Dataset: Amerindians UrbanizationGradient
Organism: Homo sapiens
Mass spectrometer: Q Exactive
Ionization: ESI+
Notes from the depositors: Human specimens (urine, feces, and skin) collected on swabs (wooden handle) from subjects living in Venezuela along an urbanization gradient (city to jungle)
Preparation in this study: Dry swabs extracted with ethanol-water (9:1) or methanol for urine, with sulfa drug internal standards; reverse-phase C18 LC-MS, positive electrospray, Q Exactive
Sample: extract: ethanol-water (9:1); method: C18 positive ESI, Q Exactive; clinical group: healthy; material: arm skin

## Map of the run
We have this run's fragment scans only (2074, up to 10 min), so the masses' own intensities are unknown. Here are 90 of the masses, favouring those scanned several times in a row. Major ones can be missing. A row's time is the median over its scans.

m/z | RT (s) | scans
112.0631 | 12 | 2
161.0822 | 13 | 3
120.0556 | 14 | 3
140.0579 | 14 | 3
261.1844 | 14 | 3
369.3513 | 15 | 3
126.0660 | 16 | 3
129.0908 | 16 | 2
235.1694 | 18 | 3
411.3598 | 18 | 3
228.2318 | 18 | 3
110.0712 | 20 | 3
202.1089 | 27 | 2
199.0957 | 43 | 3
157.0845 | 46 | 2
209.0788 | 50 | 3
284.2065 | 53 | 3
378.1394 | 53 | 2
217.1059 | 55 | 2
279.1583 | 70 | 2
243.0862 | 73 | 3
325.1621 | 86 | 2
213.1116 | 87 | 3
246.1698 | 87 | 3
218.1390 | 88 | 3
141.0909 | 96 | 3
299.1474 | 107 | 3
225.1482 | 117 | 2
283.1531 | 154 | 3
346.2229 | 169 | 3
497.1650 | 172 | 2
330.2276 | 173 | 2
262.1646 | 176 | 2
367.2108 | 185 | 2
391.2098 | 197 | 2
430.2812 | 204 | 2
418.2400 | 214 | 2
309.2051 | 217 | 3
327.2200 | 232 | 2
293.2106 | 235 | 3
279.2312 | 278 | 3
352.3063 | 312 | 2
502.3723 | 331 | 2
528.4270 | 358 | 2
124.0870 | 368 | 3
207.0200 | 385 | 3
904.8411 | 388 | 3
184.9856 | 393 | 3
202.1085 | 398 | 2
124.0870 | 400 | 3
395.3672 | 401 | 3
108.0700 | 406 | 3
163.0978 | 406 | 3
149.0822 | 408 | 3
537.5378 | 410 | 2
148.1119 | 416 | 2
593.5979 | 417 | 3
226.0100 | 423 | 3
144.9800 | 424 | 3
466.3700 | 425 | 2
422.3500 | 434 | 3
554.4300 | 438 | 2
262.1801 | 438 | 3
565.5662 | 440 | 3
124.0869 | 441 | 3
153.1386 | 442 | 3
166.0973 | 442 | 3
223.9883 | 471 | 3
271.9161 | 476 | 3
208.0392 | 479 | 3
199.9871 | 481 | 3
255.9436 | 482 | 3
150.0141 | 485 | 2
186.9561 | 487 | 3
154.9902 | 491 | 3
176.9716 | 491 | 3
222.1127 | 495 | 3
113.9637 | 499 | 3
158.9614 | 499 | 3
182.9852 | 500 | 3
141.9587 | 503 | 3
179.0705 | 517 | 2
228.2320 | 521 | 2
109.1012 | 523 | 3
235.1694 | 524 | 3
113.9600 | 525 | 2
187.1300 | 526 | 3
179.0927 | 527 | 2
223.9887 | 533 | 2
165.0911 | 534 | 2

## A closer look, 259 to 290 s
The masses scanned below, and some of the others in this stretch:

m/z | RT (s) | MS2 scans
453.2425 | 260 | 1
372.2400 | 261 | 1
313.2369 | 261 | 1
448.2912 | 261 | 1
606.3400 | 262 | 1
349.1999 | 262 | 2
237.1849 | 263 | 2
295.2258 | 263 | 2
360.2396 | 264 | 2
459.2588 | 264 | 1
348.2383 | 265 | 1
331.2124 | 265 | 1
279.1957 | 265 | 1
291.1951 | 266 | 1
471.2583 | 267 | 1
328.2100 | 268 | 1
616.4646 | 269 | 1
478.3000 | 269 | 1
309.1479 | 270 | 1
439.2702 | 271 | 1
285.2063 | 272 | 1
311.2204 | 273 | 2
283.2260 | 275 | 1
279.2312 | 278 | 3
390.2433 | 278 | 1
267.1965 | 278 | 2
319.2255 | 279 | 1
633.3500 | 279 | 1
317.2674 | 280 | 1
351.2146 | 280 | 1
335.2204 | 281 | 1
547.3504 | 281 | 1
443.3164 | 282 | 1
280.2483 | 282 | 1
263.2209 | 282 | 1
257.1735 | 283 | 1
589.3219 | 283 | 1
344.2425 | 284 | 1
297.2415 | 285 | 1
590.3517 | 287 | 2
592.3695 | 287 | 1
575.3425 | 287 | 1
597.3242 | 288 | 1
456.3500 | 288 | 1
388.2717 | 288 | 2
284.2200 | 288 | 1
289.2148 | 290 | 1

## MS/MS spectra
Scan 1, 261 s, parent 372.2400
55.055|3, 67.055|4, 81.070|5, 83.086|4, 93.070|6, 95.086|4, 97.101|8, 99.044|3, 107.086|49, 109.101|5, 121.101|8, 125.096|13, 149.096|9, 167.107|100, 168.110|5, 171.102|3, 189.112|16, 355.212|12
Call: C19H34NO6+; most likely C19H30O6 as [M+NH4]+. No structure assigned. (p = 0.93).
Assigned peaks:
- m/z 355.212 C19H31O6+
- m/z 189.112 C9H17O4+
- m/z 167.107 C10H15O2+
- m/z 149.096 C10H13O+
- m/z 109.101 C8H13+
- m/z 107.086 C8H11+
- m/z 97.101 C7H13+
- m/z 95.086 C7H11+
- m/z 93.070 C7H9+
- m/z 83.086 C6H11+
- m/z 81.070 C6H9+
- m/z 67.055 C5H7+

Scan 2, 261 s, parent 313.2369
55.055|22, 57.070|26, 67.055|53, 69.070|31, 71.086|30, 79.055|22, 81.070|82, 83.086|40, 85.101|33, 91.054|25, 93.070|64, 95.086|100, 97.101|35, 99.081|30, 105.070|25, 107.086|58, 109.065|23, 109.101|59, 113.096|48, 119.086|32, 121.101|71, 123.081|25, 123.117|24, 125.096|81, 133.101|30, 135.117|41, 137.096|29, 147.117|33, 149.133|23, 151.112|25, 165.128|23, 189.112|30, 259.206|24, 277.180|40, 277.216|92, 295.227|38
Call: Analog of FA 18:3;O; mass difference +18.0106, +H2O. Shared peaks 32, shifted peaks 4. That gives C18H33O4+. Likely change: water added: a hydrated form, or a less dehydrated ion of the same compound. Treat the relationship as a lead only.
Assigned peaks:
- m/z 295.227 C18H31O3+
- m/z 277.216 C18H29O2+
- m/z 165.128 C11H17O+
- m/z 151.112 C10H15O+
- m/z 149.133 C11H17+
- m/z 147.117 C11H15+
- m/z 137.096 C9H13O+
- m/z 135.117 C10H15+
- m/z 123.117 C9H15+
- m/z 119.086 C9H11+
- m/z 113.096 C7H13O+
- m/z 109.101 C8H13+
- m/z 109.065 C7H9O+
- m/z 107.086 C8H11+
- m/z 105.070 C8H9+
- m/z 99.081 C6H11O+
- m/z 97.101 C7H13+
- m/z 95.086 C7H11+
- m/z 93.070 C7H9+
- m/z 91.054 C7H7+
- m/z 85.101 C6H13+
- m/z 83.086 C6H11+
- m/z 81.070 C6H9+
- m/z 79.055 C6H7+
- m/z 71.086 C5H11+
- m/z 69.070 C5H9+
- m/z 67.055 C5H7+
- m/z 57.070 C4H9+
- m/z 55.055 C4H7+

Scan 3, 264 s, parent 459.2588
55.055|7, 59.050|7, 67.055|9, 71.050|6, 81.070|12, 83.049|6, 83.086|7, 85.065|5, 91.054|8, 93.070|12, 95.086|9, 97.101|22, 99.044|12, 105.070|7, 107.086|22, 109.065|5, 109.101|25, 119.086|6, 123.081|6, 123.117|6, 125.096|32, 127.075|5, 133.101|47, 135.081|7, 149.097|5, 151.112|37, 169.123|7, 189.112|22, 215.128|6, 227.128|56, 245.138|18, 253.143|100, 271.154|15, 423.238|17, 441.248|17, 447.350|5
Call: Ion formula C23H39O9+; adduct and structure open. (p = 0.96).
Assigned peaks:
- m/z 441.248 C23H37O8+
- m/z 423.238 C23H35O7+
- m/z 271.154 C14H23O5+
- m/z 253.143 C14H21O4+
- m/z 245.138 C12H21O5+
- m/z 227.128 C12H19O4+
- m/z 215.128 C11H19O4+
- m/z 189.112 C9H17O4+
- m/z 169.123 C10H17O2+
- m/z 151.112 C10H15O+
- m/z 149.097 C10H13O+
- m/z 127.075 C7H11O2+
- m/z 123.117 C9H15+
- m/z 119.086 C9H11+
- m/z 109.101 C8H13+
- m/z 109.065 C7H9O+
- m/z 107.086 C8H11+
- m/z 105.070 C8H9+
- m/z 99.044 C5H7O2+
- m/z 97.101 C7H13+
- m/z 95.086 C7H11+
- m/z 93.070 C7H9+
- m/z 91.054 C7H7+
- m/z 85.065 C5H9O+
- m/z 83.086 C6H11+
- m/z 83.049 C5H7O+
- m/z 81.070 C6H9+
- m/z 71.050 C4H7O+
- m/z 67.055 C5H7+
- m/z 59.050 C3H7O+
- m/z 55.055 C4H7+

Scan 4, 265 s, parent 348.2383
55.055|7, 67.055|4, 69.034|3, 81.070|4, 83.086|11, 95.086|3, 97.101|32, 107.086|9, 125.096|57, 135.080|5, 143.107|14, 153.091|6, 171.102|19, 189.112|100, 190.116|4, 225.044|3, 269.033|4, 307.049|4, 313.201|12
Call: C17H34NO6+; most likely C17H30O6 as [M+NH4]+. No structure assigned. (p = 0.99). Likely class: Fatty Acyls.
Assigned peaks:
- m/z 313.201 C17H29O5+
- m/z 189.112 C9H17O4+
- m/z 171.102 C9H15O3+
- m/z 153.091 C9H13O2+
- m/z 143.107 C8H15O2+
- m/z 107.086 C8H11+
- m/z 97.101 C7H13+
- m/z 83.086 C6H11+
- m/z 67.055 C5H7+
- m/z 55.055 C4H7+

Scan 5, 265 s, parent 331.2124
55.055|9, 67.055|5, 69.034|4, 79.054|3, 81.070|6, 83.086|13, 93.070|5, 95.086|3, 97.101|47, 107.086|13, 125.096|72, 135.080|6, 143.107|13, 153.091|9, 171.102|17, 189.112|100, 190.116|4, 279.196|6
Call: Elutes with scan 4, and the two masses fit one molecule, C17H30O6, as [M+NH4]+ there and [M+H]+ here. The ion is then C17H31O6+.
Assigned peaks:
- m/z 189.112 C9H17O4+
- m/z 171.102 C9H15O3+
- m/z 153.091 C9H13O2+
- m/z 143.107 C8H15O2+
- m/z 107.086 C8H11+
- m/z 97.101 C7H13+
- m/z 93.070 C7H9+
- m/z 83.086 C6H11+
- m/z 81.070 C6H9+
- m/z 67.055 C5H7+
- m/z 55.055 C4H7+
Structure candidates for C17H30O6 [M+H]+, most likely first:
- O=C(O)CCCCCCCOC(=O)CCCCCCCC(=O)O (in silico), p=10%
- none of these, p=90%

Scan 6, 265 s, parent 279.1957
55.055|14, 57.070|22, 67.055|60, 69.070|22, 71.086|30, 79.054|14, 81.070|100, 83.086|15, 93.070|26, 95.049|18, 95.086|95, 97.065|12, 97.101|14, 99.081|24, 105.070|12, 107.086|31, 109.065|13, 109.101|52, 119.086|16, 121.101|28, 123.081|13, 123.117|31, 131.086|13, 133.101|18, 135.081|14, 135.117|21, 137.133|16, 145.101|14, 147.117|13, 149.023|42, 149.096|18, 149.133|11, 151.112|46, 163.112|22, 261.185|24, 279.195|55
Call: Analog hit: FA 18:3;O | [M+H]+ | delta -16.0313 | -CH4. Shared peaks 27, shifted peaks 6. Formula C17H26O3, [M+H]+. The scaffold is a hypothesis.
Assigned peaks:
- m/z 279.195 C17H27O3+ (precursor)
- m/z 261.185 C17H25O2+
- m/z 163.112 C11H15O+
- m/z 151.112 C10H15O+
- m/z 149.133 C11H17+
- m/z 149.096 C10H13O+
- m/z 147.117 C11H15+
- m/z 145.101 C11H13+
- m/z 135.117 C10H15+
- m/z 131.086 C10H11+
- m/z 123.117 C9H15+
- m/z 119.086 C9H11+
- m/z 109.101 C8H13+
- m/z 109.065 C7H9O+
- m/z 107.086 C8H11+
- m/z 105.070 C8H9+
- m/z 99.081 C6H11O+
- m/z 97.101 C7H13+
- m/z 97.065 C6H9O+
- m/z 95.086 C7H11+
- m/z 95.049 C6H7O+
- m/z 93.070 C7H9+
- m/z 83.086 C6H11+
- m/z 81.070 C6H9+
- m/z 79.054 C6H7+
- m/z 71.086 C5H11+
- m/z 69.070 C5H9+
- m/z 67.055 C5H7+
- m/z 57.070 C4H9+
- m/z 55.055 C4H7+

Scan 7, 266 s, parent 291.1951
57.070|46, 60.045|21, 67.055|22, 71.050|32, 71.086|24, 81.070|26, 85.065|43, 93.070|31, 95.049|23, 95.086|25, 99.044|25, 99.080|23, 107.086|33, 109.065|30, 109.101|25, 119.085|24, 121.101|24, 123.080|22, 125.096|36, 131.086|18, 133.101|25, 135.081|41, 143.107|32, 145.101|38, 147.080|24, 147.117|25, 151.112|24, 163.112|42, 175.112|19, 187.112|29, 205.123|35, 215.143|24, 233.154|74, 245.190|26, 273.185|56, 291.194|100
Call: Ion formula C18H27O3+; adduct and structure open. (p = 0.99).
Assigned peaks:
- m/z 291.194 C18H27O3+ (precursor)
- m/z 273.185 C18H25O2+
- m/z 245.190 C17H25O+
- m/z 233.154 C15H21O2+
- m/z 215.143 C15H19O+
- m/z 205.123 C13H17O2+
- m/z 187.112 C13H15O+
- m/z 175.112 C12H15O+
- m/z 163.112 C11H15O+
- m/z 151.112 C10H15O+
- m/z 147.117 C11H15+
- m/z 147.080 C10H11O+
- m/z 145.101 C11H13+
- m/z 143.107 C8H15O2+
- m/z 131.086 C10H11+
- m/z 119.085 C9H11+
- m/z 109.101 C8H13+
- m/z 109.065 C7H9O+
- m/z 107.086 C8H11+
- m/z 99.080 C6H11O+
- m/z 99.044 C5H7O2+
- m/z 95.086 C7H11+
- m/z 95.049 C6H7O+
- m/z 93.070 C7H9+
- m/z 85.065 C5H9O+
- m/z 81.070 C6H9+
- m/z 71.086 C5H11+
- m/z 71.050 C4H7O+
- m/z 67.055 C5H7+
- m/z 57.070 C4H9+

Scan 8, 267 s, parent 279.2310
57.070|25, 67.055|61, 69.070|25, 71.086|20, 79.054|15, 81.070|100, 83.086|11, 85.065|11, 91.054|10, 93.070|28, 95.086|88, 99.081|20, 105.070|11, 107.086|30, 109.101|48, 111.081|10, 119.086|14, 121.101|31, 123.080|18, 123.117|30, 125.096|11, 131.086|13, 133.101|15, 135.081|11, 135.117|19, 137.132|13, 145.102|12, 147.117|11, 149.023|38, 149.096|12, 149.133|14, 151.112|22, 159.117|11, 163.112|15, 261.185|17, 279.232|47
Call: Ion formula C18H31O2+; adduct and structure open. (p = 1.00).
Assigned peaks:
- m/z 279.232 C18H31O2+ (precursor)
- m/z 163.112 C11H15O+
- m/z 151.112 C10H15O+
- m/z 149.133 C11H17+
- m/z 149.096 C10H13O+
- m/z 147.117 C11H15+
- m/z 145.102 C11H13+
- m/z 137.132 C10H17+
- m/z 135.117 C10H15+
- m/z 131.086 C10H11+
- m/z 123.117 C9H15+
- m/z 119.086 C9H11+
- m/z 111.081 C7H11O+
- m/z 109.101 C8H13+
- m/z 107.086 C8H11+
- m/z 105.070 C8H9+
- m/z 99.081 C6H11O+
- m/z 95.086 C7H11+
- m/z 93.070 C7H9+
- m/z 91.054 C7H7+
- m/z 85.065 C5H9O+
- m/z 83.086 C6H11+
- m/z 81.070 C6H9+
- m/z 79.054 C6H7+
- m/z 71.086 C5H11+
- m/z 69.070 C5H9+
- m/z 67.055 C5H7+
- m/z 57.070 C4H9+

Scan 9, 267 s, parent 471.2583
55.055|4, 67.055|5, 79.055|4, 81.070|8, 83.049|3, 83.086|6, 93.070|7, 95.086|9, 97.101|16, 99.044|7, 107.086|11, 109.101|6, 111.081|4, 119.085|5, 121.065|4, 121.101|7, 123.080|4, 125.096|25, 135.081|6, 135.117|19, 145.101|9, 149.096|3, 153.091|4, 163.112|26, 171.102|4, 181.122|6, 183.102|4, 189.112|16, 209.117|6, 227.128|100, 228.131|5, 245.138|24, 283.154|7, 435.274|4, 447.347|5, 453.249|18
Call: Best ion formula, uncertain: C24H39O9+. (p = 0.89).
Assigned peaks:
- m/z 453.249 C24H37O8+
- m/z 283.154 C15H23O5+
- m/z 245.138 C12H21O5+
- m/z 227.128 C12H19O4+
- m/z 209.117 C12H17O3+
- m/z 189.112 C9H17O4+
- m/z 181.122 C11H17O2+
- m/z 163.112 C11H15O+
- m/z 153.091 C9H13O2+
- m/z 145.101 C11H13+
- m/z 135.117 C10H15+
- m/z 119.085 C9H11+
- m/z 111.081 C7H11O+
- m/z 109.101 C8H13+
- m/z 107.086 C8H11+
- m/z 99.044 C5H7O2+
- m/z 97.101 C7H13+
- m/z 95.086 C7H11+
- m/z 93.070 C7H9+
- m/z 83.086 C6H11+
- m/z 81.070 C6H9+
- m/z 79.055 C6H7+
- m/z 67.055 C5H7+

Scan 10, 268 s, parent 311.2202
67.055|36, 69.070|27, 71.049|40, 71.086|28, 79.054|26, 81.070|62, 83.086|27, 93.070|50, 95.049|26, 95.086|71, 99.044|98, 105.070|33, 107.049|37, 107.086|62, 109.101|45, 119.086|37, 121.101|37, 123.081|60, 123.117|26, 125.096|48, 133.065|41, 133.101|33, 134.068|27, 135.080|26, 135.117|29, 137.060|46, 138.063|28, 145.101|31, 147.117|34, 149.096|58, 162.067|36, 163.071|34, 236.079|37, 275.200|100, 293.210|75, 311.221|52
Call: Best ion formula, uncertain: C18H31O4+. (p = 0.83).
Assigned peaks:
- m/z 311.221 C18H31O4+ (precursor)
- m/z 293.210 C18H29O3+
- m/z 275.200 C18H27O2+
- m/z 162.067 C10H10O2+•
- m/z 149.096 C10H13O+
- m/z 147.117 C11H15+
- m/z 145.101 C11H13+
- m/z 137.060 C8H9O2+
- m/z 135.117 C10H15+
- m/z 133.065 C9H9O+
- m/z 123.117 C9H15+
- m/z 119.086 C9H11+
- m/z 109.101 C8H13+
- m/z 107.086 C8H11+
- m/z 107.049 C7H7O+
- m/z 105.070 C8H9+
- m/z 99.044 C5H7O2+
- m/z 95.086 C7H11+
- m/z 95.049 C6H7O+
- m/z 93.070 C7H9+
- m/z 83.086 C6H11+
- m/z 81.070 C6H9+
- m/z 79.054 C6H7+
- m/z 71.086 C5H11+
- m/z 71.049 C4H7O+
- m/z 69.070 C5H9+
- m/z 67.055 C5H7+

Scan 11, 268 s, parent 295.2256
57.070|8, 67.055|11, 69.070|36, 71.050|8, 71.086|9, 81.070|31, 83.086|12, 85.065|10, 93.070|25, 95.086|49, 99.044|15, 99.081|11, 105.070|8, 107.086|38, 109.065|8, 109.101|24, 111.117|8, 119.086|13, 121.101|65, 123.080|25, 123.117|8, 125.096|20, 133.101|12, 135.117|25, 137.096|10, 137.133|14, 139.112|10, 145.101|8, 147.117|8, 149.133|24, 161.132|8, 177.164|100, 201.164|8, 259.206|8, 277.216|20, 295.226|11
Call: Ion formula C18H31O3+; adduct and structure open. (p = 1.00).
Assigned peaks:
- m/z 295.226 C18H31O3+ (precursor)
- m/z 277.216 C18H29O2+
- m/z 259.206 C18H27O+
- m/z 201.164 C15H21+
- m/z 177.164 C13H21+
- m/z 161.132 C12H17+
- m/z 149.133 C11H17+
- m/z 147.117 C11H15+
- m/z 145.101 C11H13+
- m/z 139.112 C9H15O+
- m/z 137.133 C10H17+
- m/z 137.096 C9H13O+
- m/z 135.117 C10H15+
- m/z 123.117 C9H15+
- m/z 119.086 C9H11+
- m/z 111.117 C8H15+
- m/z 109.101 C8H13+
- m/z 109.065 C7H9O+
- m/z 107.086 C8H11+
- m/z 105.070 C8H9+
- m/z 99.081 C6H11O+
- m/z 99.044 C5H7O2+
- m/z 95.086 C7H11+
- m/z 93.070 C7H9+
- m/z 85.065 C5H9O+
- m/z 83.086 C6H11+
- m/z 81.070 C6H9+
- m/z 71.086 C5H11+
- m/z 71.050 C4H7O+
- m/z 69.070 C5H9+
- m/z 67.055 C5H7+
- m/z 57.070 C4H9+

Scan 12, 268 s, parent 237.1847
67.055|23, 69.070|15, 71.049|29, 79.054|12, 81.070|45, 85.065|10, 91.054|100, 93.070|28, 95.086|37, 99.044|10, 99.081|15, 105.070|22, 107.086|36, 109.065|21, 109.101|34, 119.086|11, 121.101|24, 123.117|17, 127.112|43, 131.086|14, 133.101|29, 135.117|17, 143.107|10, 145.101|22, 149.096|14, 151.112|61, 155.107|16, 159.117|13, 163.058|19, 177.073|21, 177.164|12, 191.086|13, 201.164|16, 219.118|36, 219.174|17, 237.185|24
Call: Ion formula C15H25O2+; adduct and structure open. (p = 1.00).
Assigned peaks:
- m/z 237.185 C15H25O2+ (precursor)
- m/z 219.174 C15H23O+
- m/z 201.164 C15H21+
- m/z 177.164 C13H21+
- m/z 159.117 C12H15+
- m/z 155.107 C9H15O2+
- m/z 151.112 C10H15O+
- m/z 149.096 C10H13O+
- m/z 143.107 C8H15O2+
- m/z 135.117 C10H15+
- m/z 127.112 C8H15O+
- m/z 123.117 C9H15+
- m/z 119.086 C9H11+
- m/z 109.101 C8H13+
- m/z 109.065 C7H9O+
- m/z 107.086 C8H11+
- m/z 105.070 C8H9+
- m/z 99.081 C6H11O+
- m/z 99.044 C5H7O2+
- m/z 95.086 C7H11+
- m/z 93.070 C7H9+
- m/z 91.054 C7H7+
- m/z 85.065 C5H9O+
- m/z 81.070 C6H9+
- m/z 79.054 C6H7+
- m/z 71.049 C4H7O+
- m/z 69.070 C5H9+
- m/z 67.055 C5H7+

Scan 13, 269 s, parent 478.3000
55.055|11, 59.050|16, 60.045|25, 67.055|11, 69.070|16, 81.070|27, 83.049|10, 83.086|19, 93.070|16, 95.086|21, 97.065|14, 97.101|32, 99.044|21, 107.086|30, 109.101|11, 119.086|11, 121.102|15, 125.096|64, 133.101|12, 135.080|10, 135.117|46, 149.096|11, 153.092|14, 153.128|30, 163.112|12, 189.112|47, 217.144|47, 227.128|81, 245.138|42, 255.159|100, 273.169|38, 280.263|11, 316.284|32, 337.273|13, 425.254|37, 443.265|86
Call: Ion formula C23H44NO9+; adduct and structure open. (p = 1.00).
Assigned peaks:
- m/z 443.265 C23H39O8+
- m/z 425.254 C23H37O7+
- m/z 337.273 C21H37O3+
- m/z 316.284 C18H38NO3+
- m/z 280.263 C18H34NO+
- m/z 273.169 C14H25O5+
- m/z 255.159 C14H23O4+
- m/z 245.138 C12H21O5+
- m/z 227.128 C12H19O4+
- m/z 217.144 C11H21O4+
- m/z 189.112 C9H17O4+
- m/z 163.112 C11H15O+
- m/z 153.128 C10H17O+
- m/z 153.092 C9H13O2+
- m/z 149.096 C10H13O+
- m/z 135.117 C10H15+
- m/z 119.086 C9H11+
- m/z 109.101 C8H13+
- m/z 107.086 C8H11+
- m/z 99.044 C5H7O2+
- m/z 97.101 C7H13+
- m/z 97.065 C6H9O+
- m/z 95.086 C7H11+
- m/z 93.070 C7H9+
- m/z 83.086 C6H11+
- m/z 83.049 C5H7O+
- m/z 81.070 C6H9+
- m/z 69.070 C5H9+
- m/z 67.055 C5H7+
- m/z 59.050 C3H7O+
- m/z 55.055 C4H7+

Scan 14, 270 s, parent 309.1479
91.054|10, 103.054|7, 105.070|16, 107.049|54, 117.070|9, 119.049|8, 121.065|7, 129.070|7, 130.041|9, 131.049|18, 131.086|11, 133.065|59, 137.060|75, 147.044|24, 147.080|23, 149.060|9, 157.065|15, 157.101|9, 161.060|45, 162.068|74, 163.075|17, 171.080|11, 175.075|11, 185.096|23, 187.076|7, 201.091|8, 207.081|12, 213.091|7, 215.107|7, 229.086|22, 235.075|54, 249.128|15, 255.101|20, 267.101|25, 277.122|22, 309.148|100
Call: Ion formula C20H21O3+; adduct and structure open. (p = 0.98).
Assigned peaks:
- m/z 309.148 C20H21O3+ (precursor)
- m/z 277.122 C19H17O2+
- m/z 267.101 C17H15O3+
- m/z 255.101 C16H15O3+
- m/z 249.128 C18H17O+
- m/z 235.075 C16H11O2+
- m/z 229.086 C14H13O3+
- m/z 215.107 C14H15O2+
- m/z 213.091 C14H13O2+
- m/z 207.081 C15H11O+
- m/z 201.091 C13H13O2+
- m/z 187.076 C12H11O2+
- m/z 185.096 C13H13O+
- m/z 175.075 C11H11O2+
- m/z 171.080 C12H11O+
- m/z 163.075 C10H11O2+
- m/z 162.068 C10H10O2+•
- m/z 161.060 C10H9O2+
- m/z 157.101 C12H13+
- m/z 157.065 C11H9O+
- m/z 149.060 C9H9O2+
- m/z 147.080 C10H11O+
- m/z 147.044 C9H7O2+
- m/z 137.060 C8H9O2+
- m/z 133.065 C9H9O+
- m/z 131.086 C10H11+
- m/z 131.049 C9H7O+
- m/z 130.041 C9H6O+•
- m/z 129.070 C10H9+
- m/z 121.065 C8H9O+
- m/z 119.049 C8H7O+
- m/z 117.070 C9H9+
- m/z 107.049 C7H7O+
- m/z 105.070 C8H9+
- m/z 103.054 C8H7+
- m/z 91.054 C7H7+

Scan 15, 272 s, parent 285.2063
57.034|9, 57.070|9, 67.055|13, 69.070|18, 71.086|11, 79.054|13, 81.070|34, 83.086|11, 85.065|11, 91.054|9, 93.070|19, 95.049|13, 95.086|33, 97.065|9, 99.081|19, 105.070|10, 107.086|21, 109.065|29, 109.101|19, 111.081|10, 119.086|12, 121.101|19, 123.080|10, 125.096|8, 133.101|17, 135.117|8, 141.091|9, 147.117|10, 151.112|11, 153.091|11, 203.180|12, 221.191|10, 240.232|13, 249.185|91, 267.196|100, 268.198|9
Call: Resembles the [M+H-H2O]+ spectrum of FA 18:2;O3 (m/z 311.2217); the precursor differs by -C2H2. (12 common, 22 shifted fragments) Ion formula C16H29O4+. Treat the relationship as a lead only.
Assigned peaks:
- m/z 267.196 C16H27O3+
- m/z 249.185 C16H25O2+
- m/z 203.180 C15H23+
- m/z 151.112 C10H15O+
- m/z 147.117 C11H15+
- m/z 135.117 C10H15+
- m/z 119.086 C9H11+
- m/z 111.081 C7H11O+
- m/z 109.101 C8H13+
- m/z 109.065 C7H9O+
- m/z 107.086 C8H11+
- m/z 105.070 C8H9+
- m/z 99.081 C6H11O+
- m/z 97.065 C6H9O+
- m/z 95.086 C7H11+
- m/z 95.049 C6H7O+
- m/z 93.070 C7H9+
- m/z 91.054 C7H7+
- m/z 85.065 C5H9O+
- m/z 83.086 C6H11+
- m/z 81.070 C6H9+
- m/z 79.054 C6H7+
- m/z 71.086 C5H11+
- m/z 69.070 C5H9+
- m/z 67.055 C5H7+
- m/z 57.070 C4H9+
- m/z 57.034 C3H5O+

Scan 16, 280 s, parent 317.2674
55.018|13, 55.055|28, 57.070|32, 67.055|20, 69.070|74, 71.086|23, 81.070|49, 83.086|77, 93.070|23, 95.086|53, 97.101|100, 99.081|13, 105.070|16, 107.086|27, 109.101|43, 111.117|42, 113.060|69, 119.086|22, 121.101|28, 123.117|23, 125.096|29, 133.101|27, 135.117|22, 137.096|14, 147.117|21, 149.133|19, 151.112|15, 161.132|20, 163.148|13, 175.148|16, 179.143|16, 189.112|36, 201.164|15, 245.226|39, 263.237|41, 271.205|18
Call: C18H37O4+; most likely C18H36O4 as [M+H]+. No structure assigned. (p = 0.97).
Assigned peaks:
- m/z 263.237 C18H31O+
- m/z 245.226 C18H29+
- m/z 201.164 C15H21+
- m/z 189.112 C9H17O4+
- m/z 163.148 C12H19+
- m/z 161.132 C12H17+
- m/z 151.112 C10H15O+
- m/z 149.133 C11H17+
- m/z 147.117 C11H15+
- m/z 137.096 C9H13O+
- m/z 135.117 C10H15+
- m/z 123.117 C9H15+
- m/z 119.086 C9H11+
- m/z 113.060 C6H9O2+
- m/z 111.117 C8H15+
- m/z 109.101 C8H13+
- m/z 107.086 C8H11+
- m/z 105.070 C8H9+
- m/z 99.081 C6H11O+
- m/z 97.101 C7H13+
- m/z 95.086 C7H11+
- m/z 93.070 C7H9+
- m/z 83.086 C6H11+
- m/z 81.070 C6H9+
- m/z 71.086 C5H11+
- m/z 69.070 C5H9+
- m/z 67.055 C5H7+
- m/z 57.070 C4H9+
- m/z 55.055 C4H7+
- m/z 55.018 C3H3O+

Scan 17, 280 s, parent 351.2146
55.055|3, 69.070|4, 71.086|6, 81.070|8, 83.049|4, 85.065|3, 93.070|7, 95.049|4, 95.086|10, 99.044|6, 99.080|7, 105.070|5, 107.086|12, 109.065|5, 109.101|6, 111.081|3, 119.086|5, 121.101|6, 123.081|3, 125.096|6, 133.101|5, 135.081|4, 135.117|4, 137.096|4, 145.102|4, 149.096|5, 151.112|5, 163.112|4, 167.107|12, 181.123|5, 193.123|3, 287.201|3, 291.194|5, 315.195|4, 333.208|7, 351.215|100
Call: Ion formula C18H32NaO5+; adduct and structure open. This ion alone may not settle the call. (p = 0.94).
Assigned peaks:
- m/z 351.215 C18H32NaO5+ (precursor)
- m/z 291.194 C16H28NaO3+
- m/z 193.123 C12H17O2+
- m/z 181.123 C11H17O2+
- m/z 167.107 C10H15O2+
- m/z 163.112 C11H15O+
- m/z 151.112 C10H15O+
- m/z 149.096 C10H13O+
- m/z 145.102 C11H13+
- m/z 137.096 C9H13O+
- m/z 135.117 C10H15+
- m/z 119.086 C9H11+
- m/z 111.081 C7H11O+
- m/z 109.101 C8H13+
- m/z 109.065 C7H9O+
- m/z 107.086 C8H11+
- m/z 105.070 C8H9+
- m/z 99.080 C6H11O+
- m/z 99.044 C5H7O2+
- m/z 95.086 C7H11+
- m/z 95.049 C6H7O+
- m/z 93.070 C7H9+
- m/z 85.065 C5H9O+
- m/z 83.049 C5H7O+
- m/z 81.070 C6H9+
- m/z 71.086 C5H11+
- m/z 69.070 C5H9+
- m/z 55.055 C4H7+

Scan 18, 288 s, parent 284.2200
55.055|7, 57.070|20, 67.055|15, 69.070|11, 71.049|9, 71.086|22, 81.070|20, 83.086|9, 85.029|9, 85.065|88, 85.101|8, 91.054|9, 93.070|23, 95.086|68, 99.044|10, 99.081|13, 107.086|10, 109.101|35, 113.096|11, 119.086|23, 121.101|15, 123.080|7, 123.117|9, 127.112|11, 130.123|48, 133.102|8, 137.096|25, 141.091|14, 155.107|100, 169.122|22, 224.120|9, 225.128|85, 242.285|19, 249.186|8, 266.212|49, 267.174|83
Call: Fragments with one fitting formula: 130.123 C7H16NO+, 85.101 C6H13+, 83.086 C6H11+, 81.070 C6H9+, 71.086 C5H11+, 71.049 C4H7O+, 69.070 C5H9+, 67.055 C5H7+, 57.070 C4H9+, 55.055 C4H7+. No formula scored well. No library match.

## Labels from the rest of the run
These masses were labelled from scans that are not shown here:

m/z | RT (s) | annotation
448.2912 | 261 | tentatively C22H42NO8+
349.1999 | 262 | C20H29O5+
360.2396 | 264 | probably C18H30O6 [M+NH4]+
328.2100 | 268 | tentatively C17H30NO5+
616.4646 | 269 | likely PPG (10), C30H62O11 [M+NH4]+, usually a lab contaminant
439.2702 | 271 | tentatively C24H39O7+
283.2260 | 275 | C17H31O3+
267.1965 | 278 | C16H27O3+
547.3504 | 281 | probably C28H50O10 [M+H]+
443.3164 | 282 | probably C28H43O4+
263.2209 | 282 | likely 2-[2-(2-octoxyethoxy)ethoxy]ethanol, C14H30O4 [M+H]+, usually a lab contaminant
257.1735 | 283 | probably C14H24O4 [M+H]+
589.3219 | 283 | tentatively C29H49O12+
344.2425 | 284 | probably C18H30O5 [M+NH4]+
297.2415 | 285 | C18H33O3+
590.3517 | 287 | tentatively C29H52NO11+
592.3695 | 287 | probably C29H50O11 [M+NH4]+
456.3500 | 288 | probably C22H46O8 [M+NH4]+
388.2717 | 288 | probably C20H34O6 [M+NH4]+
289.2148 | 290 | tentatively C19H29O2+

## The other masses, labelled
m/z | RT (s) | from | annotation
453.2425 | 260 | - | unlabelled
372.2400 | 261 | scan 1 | probably C19H30O6 [M+NH4]+
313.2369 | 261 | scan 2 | C18H33O4+
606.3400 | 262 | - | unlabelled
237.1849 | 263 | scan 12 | C15H25O2+
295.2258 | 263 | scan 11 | C18H31O3+
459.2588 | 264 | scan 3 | C23H39O9+
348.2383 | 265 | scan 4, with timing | probably [M+NH4]+ of the molecule that gives 331.2124 (C17H30O6)
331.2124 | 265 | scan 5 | probably C17H30O6 [M+H]+
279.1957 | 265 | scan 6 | probably C17H26O3 [M+H]+
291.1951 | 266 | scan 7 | C18H27O3+
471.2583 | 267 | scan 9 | tentatively C24H39O9+
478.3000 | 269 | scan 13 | C23H44NO9+
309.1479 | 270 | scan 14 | C20H21O3+
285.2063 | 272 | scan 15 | C16H29O4+
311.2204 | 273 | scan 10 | tentatively C18H31O4+
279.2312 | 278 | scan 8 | C18H31O2+
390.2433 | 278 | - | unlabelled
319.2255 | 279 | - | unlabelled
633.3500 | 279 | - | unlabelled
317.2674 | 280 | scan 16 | probably C18H36O4 [M+H]+
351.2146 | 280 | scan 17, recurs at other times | probably C18H32NaO5+ (perhaps background, or a peak's tail)
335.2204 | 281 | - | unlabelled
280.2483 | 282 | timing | probably [M+NH4]+ of the molecule that gives 263.2209 (likely 2-[2-(2-octoxyethoxy)ethoxy]ethanol), usually a lab contaminant
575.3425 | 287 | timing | probably [M+H]+ of the molecule that gives 592.3695 (C29H50O11)
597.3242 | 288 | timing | probably [M+Na]+ of the molecule that gives 592.3695 (C29H50O11)
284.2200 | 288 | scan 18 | unlabelled

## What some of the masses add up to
- At 265 s, 2 masses probably come from one molecule, C17H30O6: 331.2124 [M+H]+ and 348.2383 [M+NH4]+.
- At 282 s, 2 masses probably come from one molecule, likely 2-[2-(2-octoxyethoxy)ethoxy]ethanol (C14H30O4), usually a lab contaminant: 263.2209 [M+H]+ and 280.2483 [M+NH4]+.
- At 287 s, 3 masses probably come from one molecule, C29H50O11: 592.3695 [M+NH4]+, 575.3425 [M+H]+ and 597.3242 [M+Na]+.